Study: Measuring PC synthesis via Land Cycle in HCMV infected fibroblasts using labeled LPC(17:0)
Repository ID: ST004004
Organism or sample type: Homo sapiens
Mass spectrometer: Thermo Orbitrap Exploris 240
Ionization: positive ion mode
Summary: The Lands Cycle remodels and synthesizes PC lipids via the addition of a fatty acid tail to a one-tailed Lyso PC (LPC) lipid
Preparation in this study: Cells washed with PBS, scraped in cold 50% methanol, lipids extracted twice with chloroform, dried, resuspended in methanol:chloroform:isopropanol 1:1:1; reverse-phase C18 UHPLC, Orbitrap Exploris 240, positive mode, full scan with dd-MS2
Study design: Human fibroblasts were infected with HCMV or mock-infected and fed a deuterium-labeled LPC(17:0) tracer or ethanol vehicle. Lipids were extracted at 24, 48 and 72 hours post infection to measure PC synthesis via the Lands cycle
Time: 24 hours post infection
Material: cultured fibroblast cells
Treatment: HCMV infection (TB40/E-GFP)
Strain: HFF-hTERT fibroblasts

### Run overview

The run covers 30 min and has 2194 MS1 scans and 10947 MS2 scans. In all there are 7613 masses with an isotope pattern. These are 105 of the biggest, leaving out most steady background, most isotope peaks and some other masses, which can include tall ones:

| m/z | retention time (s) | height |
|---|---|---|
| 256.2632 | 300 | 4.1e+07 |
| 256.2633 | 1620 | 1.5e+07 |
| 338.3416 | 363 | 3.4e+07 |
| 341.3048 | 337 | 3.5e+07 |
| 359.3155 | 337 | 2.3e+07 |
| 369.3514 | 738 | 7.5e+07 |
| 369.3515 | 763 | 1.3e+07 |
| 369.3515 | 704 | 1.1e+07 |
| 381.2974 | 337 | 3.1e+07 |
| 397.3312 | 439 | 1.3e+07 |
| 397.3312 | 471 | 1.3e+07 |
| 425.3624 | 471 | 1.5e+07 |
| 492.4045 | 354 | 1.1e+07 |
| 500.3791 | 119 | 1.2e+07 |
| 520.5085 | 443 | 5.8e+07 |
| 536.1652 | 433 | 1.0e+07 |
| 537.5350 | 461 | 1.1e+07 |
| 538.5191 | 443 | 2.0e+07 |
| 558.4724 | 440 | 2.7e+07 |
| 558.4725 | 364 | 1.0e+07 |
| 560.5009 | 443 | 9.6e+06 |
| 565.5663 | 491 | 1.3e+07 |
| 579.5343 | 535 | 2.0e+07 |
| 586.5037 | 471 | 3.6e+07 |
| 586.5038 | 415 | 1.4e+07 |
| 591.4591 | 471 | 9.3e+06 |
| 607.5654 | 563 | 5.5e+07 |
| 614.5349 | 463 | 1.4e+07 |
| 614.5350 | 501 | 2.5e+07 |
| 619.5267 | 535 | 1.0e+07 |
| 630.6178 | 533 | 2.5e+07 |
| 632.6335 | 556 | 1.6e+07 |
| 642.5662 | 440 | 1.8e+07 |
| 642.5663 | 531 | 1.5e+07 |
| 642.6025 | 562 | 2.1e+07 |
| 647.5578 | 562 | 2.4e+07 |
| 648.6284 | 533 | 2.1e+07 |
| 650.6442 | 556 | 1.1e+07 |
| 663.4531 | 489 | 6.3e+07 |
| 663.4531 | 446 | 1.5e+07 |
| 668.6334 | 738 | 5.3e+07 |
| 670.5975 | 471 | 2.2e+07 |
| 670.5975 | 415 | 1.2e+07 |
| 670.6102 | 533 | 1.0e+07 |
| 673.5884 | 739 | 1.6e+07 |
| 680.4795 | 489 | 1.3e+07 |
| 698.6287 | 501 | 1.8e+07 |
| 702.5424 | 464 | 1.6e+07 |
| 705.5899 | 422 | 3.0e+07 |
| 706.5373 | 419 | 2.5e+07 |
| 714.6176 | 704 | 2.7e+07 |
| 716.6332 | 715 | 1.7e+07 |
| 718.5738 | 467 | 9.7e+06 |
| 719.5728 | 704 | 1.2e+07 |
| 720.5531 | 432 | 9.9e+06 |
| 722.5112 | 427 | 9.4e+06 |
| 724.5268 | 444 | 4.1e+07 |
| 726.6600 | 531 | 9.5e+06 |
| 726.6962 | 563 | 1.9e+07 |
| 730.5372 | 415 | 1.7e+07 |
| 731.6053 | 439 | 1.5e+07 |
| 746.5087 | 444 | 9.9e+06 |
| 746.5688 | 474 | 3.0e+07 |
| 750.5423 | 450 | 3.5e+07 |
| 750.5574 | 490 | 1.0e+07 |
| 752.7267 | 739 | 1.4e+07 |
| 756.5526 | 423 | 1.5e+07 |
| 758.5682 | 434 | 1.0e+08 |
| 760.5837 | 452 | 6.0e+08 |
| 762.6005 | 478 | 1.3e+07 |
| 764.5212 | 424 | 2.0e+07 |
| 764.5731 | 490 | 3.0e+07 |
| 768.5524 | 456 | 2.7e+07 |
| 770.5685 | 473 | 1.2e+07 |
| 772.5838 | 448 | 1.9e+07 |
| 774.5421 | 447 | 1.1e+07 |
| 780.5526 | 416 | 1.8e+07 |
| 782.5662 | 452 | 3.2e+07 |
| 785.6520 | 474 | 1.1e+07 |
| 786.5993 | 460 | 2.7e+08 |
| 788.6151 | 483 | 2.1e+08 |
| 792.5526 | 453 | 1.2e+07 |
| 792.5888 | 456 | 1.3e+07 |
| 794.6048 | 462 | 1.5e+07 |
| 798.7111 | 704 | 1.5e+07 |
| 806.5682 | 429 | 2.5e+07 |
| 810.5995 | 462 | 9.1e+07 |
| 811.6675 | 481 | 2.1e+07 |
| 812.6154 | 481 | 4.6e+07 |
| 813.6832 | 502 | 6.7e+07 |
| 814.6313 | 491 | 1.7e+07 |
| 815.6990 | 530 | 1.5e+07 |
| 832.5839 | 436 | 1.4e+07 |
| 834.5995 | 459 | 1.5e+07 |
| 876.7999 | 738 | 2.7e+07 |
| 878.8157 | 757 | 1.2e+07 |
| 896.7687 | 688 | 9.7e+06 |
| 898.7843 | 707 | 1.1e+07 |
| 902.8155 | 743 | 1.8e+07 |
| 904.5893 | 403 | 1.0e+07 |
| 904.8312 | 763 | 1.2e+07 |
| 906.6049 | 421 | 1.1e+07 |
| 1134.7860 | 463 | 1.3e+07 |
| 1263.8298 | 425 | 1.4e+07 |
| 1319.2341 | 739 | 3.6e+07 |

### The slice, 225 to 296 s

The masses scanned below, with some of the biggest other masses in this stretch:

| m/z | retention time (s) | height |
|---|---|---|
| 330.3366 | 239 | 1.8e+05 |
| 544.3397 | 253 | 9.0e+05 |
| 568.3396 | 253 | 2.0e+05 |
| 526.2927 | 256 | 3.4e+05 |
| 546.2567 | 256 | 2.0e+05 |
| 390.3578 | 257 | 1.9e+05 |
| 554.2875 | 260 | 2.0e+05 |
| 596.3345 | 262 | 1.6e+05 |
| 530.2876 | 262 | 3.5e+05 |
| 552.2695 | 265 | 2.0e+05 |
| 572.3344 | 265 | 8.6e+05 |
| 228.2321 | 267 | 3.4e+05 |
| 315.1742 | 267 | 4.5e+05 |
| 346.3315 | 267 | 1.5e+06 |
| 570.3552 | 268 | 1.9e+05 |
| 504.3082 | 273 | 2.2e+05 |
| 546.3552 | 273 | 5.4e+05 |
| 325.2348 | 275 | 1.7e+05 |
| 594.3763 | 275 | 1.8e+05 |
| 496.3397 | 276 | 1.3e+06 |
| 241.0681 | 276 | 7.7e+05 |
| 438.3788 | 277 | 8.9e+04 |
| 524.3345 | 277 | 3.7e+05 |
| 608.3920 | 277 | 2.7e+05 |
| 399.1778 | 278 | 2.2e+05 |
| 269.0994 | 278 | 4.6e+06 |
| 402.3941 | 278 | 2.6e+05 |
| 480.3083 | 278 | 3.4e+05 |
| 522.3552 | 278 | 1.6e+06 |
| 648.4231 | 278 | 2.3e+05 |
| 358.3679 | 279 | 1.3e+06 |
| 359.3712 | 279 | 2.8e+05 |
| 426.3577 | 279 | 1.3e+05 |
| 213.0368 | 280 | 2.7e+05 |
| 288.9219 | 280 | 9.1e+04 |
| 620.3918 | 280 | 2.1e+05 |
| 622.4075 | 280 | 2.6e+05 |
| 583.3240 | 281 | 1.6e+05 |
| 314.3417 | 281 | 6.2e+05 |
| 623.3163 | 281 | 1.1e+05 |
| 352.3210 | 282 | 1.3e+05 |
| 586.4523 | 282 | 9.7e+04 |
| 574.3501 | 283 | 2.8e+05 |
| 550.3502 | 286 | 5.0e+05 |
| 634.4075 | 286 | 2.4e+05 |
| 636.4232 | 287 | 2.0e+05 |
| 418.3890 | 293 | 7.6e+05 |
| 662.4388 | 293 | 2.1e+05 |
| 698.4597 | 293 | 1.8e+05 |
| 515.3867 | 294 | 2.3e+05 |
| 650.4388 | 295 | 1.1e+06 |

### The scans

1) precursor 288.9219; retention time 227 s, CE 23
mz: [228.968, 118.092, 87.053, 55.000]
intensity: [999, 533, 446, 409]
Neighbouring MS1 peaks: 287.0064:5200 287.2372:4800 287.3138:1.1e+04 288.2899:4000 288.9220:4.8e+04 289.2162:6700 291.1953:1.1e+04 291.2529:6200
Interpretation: Likely inorganic or metal-containing ion. A better scan would help confirm this. Estimated probability 0.78.

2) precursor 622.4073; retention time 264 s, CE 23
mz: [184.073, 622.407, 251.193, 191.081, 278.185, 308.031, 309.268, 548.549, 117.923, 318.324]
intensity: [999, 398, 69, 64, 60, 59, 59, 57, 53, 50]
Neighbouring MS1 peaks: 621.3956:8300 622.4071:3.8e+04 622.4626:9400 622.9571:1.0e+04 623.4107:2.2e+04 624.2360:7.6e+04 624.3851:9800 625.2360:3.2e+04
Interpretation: Probably PC 23:1;O, C31H60NO9P, as [M+H]+. Estimated probability 0.82.
Peak assignments: 184.073 C5H15NO4P+ | 622.407 precursor

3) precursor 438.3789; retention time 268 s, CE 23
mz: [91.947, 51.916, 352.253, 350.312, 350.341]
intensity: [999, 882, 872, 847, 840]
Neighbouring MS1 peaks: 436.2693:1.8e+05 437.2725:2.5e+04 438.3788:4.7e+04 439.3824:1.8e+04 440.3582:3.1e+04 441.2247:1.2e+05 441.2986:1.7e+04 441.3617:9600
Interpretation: Composition C23H52NO6+; not identified further. A better scan would help confirm this. Much of the strong signal is not assigned to this ion.

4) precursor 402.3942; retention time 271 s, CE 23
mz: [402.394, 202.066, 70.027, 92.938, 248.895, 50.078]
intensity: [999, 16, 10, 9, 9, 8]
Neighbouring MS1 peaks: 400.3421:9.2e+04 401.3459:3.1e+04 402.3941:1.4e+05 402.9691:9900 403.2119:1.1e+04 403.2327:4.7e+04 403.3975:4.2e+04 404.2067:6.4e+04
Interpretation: Tentative composition C24H52NO3+. A better scan would help confirm this.

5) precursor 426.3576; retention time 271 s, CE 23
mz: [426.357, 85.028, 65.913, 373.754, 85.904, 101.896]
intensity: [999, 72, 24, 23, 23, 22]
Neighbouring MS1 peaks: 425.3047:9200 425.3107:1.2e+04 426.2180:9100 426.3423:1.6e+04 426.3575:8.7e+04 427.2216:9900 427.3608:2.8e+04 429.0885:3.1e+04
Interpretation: Tentative composition C25H48NO4+. A better scan would help confirm this.

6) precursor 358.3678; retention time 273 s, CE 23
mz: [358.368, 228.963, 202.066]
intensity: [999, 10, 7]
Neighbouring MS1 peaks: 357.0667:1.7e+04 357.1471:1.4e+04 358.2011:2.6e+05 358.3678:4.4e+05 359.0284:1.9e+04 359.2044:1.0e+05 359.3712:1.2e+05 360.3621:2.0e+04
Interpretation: Tentative composition C22H48NO2+. A better scan would help confirm this.

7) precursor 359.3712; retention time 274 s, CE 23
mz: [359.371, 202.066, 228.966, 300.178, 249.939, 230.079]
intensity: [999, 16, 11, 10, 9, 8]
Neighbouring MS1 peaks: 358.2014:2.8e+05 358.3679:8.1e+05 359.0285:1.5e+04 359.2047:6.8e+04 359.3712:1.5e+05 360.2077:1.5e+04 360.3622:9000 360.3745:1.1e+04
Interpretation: Tentative composition C22H48NO2+. What was isolated is the M+1 isotope of that ion.

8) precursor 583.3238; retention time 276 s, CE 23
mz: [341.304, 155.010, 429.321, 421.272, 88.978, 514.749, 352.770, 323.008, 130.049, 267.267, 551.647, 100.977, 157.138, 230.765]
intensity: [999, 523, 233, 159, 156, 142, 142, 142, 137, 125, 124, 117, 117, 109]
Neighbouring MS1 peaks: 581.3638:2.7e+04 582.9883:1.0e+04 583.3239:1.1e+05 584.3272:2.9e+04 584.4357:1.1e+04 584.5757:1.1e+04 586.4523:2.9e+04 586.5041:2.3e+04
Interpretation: Tentatively the lipid LPI 18:0 (C27H53O12P, [M+H-H2O]+). Estimated probability 0.59.
Peak assignments: 155.010 C3H8O5P+ | 341.304 C21H41O3+ | 421.272 C21H42O6P+ | 429.321 C24H45O6+

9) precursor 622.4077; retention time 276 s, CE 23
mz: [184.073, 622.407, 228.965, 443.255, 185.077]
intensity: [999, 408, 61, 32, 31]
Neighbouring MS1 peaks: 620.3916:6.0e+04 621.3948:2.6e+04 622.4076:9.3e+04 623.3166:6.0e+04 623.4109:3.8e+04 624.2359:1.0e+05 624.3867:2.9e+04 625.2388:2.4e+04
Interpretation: C31H61NO9P+; most likely C31H60NO9P as [M+H]+. No structure assigned. Estimated probability 0.74. Class: Glycerophospholipids. A better scan would help confirm this.
Peak assignments: 184.073 C5H15NO4P+ | 622.407 precursor

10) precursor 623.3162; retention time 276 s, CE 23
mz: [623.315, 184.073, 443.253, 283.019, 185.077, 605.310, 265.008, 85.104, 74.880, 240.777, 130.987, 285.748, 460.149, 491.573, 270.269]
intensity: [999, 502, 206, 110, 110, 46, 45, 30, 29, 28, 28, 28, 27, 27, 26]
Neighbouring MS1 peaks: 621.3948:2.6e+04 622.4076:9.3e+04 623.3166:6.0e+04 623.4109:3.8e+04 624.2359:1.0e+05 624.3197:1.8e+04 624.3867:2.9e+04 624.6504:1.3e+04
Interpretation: Precursor loses C6H12O6 to 443.253. No confident formula. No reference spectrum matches.

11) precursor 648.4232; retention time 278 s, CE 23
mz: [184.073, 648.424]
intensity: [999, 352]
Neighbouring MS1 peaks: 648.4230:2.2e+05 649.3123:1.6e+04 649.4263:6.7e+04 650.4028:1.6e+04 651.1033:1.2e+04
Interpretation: Tentative composition C33H63NO9P+. Estimated probability 0.63.
Peak assignments: 184.073 C5H15NO4P+ | 648.424 precursor

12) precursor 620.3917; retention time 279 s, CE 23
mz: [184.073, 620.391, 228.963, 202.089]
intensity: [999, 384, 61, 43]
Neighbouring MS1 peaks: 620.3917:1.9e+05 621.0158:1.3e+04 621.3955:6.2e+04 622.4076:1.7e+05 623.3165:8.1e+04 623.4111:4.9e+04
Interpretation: Tentative composition C31H59NO9P+. Estimated probability 0.72. Class: Glycerophospholipids.
Peak assignments: 184.073 C5H15NO4P+ | 620.391 precursor

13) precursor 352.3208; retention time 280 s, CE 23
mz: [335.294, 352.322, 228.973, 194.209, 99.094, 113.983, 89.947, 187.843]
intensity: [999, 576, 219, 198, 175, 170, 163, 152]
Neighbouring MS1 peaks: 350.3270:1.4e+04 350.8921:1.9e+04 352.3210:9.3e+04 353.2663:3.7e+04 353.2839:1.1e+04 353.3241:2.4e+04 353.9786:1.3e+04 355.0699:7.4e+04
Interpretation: Composition C22H42NO2+; not identified further.

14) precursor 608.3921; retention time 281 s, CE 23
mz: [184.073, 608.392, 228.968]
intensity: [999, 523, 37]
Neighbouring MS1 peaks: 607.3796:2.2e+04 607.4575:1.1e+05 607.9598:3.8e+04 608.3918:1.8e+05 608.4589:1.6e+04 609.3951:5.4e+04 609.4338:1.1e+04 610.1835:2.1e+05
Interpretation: Tentative composition C30H59NO9P+. Estimated probability 0.74. Class: Glycerophospholipids.
Peak assignments: 184.073 C5H15NO4P+ | 608.392 precursor

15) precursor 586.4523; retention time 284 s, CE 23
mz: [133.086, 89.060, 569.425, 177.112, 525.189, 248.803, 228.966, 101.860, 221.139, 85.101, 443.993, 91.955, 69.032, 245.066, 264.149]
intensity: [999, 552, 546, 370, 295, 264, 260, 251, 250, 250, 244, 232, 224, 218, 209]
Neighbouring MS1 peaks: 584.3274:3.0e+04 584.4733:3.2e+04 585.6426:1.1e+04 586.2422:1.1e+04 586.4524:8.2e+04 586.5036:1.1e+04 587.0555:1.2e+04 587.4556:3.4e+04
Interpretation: Tentative composition C29H64NO10+. Estimated probability 0.60.
Peak assignments: 85.101 C6H13+ | 89.060 C4H9O2+ | 133.086 C6H13O3+ | 177.112 C8H17O4+ | 221.139 C10H21O5+ | 569.425 C29H61O10+

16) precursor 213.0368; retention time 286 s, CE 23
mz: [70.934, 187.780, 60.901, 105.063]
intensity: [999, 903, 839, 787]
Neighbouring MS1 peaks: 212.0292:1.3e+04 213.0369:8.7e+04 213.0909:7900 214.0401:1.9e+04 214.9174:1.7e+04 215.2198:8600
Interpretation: Likely inorganic or metal-containing ion. Estimated probability 0.65.

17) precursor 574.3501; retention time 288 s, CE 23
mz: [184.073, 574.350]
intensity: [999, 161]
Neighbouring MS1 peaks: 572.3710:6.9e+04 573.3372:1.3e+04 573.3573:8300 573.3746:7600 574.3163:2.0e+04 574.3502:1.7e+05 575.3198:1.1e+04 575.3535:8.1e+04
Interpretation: Tentative composition C29H53NO8P+.
Peak assignments: 184.073 C5H15NO4P+ | 574.350 precursor

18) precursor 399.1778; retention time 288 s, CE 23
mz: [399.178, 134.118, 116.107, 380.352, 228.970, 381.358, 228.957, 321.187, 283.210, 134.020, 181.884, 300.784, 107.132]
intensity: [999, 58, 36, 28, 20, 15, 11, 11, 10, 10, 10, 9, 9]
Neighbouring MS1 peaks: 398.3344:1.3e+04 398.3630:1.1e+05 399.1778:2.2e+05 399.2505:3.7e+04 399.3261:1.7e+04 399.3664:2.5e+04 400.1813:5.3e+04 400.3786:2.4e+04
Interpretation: Tentative composition C21H28NaO6+. Another ion of the same compound would help confirm this.

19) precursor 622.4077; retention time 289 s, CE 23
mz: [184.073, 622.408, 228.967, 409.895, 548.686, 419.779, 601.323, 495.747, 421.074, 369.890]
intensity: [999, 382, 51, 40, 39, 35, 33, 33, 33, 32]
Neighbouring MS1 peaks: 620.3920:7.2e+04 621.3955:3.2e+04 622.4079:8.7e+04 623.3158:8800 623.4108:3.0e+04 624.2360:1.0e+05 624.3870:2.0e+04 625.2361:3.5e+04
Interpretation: Probably PC 23:1;O, C31H60NO9P, as [M+H]+. Estimated probability 0.78.
Peak assignments: 184.073 C5H15NO4P+ | 622.408 precursor

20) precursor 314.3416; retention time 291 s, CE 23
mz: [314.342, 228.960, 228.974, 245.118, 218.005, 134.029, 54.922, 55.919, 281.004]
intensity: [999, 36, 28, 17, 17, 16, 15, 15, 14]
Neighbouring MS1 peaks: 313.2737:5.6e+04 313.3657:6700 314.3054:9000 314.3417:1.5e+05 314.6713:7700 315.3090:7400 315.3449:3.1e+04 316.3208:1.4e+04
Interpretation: Composition C20H44NO+; not identified further. A better scan would help confirm this.

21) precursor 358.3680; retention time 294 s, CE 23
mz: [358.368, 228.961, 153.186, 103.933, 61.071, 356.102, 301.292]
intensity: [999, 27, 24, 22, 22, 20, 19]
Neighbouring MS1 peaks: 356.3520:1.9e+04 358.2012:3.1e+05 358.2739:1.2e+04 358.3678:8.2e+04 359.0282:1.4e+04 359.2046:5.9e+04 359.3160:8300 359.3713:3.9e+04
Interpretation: Tentative composition C22H48NO2+. A better scan would help confirm this. The spectrum may be mixed.

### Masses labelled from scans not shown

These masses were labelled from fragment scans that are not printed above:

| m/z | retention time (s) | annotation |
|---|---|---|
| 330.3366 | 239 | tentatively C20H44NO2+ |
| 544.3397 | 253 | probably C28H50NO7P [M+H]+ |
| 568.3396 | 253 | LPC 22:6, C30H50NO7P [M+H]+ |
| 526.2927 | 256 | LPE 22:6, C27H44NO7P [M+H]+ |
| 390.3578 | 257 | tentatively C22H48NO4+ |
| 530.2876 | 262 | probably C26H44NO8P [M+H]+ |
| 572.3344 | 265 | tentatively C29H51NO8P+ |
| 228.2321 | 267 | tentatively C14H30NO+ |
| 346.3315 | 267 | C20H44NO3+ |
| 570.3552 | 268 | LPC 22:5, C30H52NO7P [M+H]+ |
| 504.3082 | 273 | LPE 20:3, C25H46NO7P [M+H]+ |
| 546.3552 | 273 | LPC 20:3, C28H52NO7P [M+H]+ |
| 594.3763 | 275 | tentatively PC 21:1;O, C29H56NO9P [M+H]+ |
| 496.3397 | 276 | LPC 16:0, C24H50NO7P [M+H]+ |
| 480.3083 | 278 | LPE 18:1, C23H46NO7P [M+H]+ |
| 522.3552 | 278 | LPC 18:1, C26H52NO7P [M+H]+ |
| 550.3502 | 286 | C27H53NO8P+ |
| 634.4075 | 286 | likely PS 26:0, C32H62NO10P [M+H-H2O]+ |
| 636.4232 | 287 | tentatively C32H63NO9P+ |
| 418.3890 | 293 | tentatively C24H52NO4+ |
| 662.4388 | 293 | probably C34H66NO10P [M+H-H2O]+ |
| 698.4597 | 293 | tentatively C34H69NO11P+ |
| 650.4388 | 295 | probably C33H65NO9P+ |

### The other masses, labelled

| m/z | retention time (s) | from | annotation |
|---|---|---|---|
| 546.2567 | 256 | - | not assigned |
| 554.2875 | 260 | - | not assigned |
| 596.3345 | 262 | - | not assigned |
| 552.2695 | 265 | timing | probably [M+Na]+ of the molecule that gives 530.2876 (C26H44NO8P) |
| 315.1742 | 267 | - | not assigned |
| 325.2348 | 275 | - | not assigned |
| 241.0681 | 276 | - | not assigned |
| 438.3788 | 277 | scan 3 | probably C23H52NO6+ (the spectrum may be mixed) |
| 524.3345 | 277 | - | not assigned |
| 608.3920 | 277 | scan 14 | tentatively C30H59NO9P+ |
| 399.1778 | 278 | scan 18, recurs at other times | tentatively C21H28NaO6+ (perhaps background, or a peak's tail) |
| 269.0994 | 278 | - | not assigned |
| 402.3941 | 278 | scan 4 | tentatively C24H52NO3+ |
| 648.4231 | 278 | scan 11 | tentatively C33H63NO9P+ |
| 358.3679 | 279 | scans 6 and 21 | tentatively C22H48NO2+ |
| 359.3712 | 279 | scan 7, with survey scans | probably an isotope peak of 358.3679 |
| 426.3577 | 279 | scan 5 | tentatively C25H48NO4+ |
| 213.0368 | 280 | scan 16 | probably an inorganic or metal-containing ion |
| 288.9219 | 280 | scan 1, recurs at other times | probably an inorganic or metal-containing ion (perhaps background, or a peak's tail) |
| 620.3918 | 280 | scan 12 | tentatively C31H59NO9P+ |
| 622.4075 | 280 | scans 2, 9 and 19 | likely PC 23:1;O, C31H60NO9P [M+H]+ |
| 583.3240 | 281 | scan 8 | tentatively LPI 18:0, C27H53O12P [M+H-H2O]+ |
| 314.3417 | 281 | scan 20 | probably C20H44NO+ |
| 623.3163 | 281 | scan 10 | not assigned |
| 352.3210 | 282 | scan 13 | probably C22H42NO2+ |
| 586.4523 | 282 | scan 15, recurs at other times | tentatively C29H64NO10+ (perhaps background, or a peak's tail) |
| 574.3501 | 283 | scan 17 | tentatively C29H53NO8P+ |
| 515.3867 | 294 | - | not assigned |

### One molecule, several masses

- At 262 s, 2 masses probably come from one molecule, C26H44NO8P: 530.2876 [M+H]+ and 552.2695 [M+Na]+.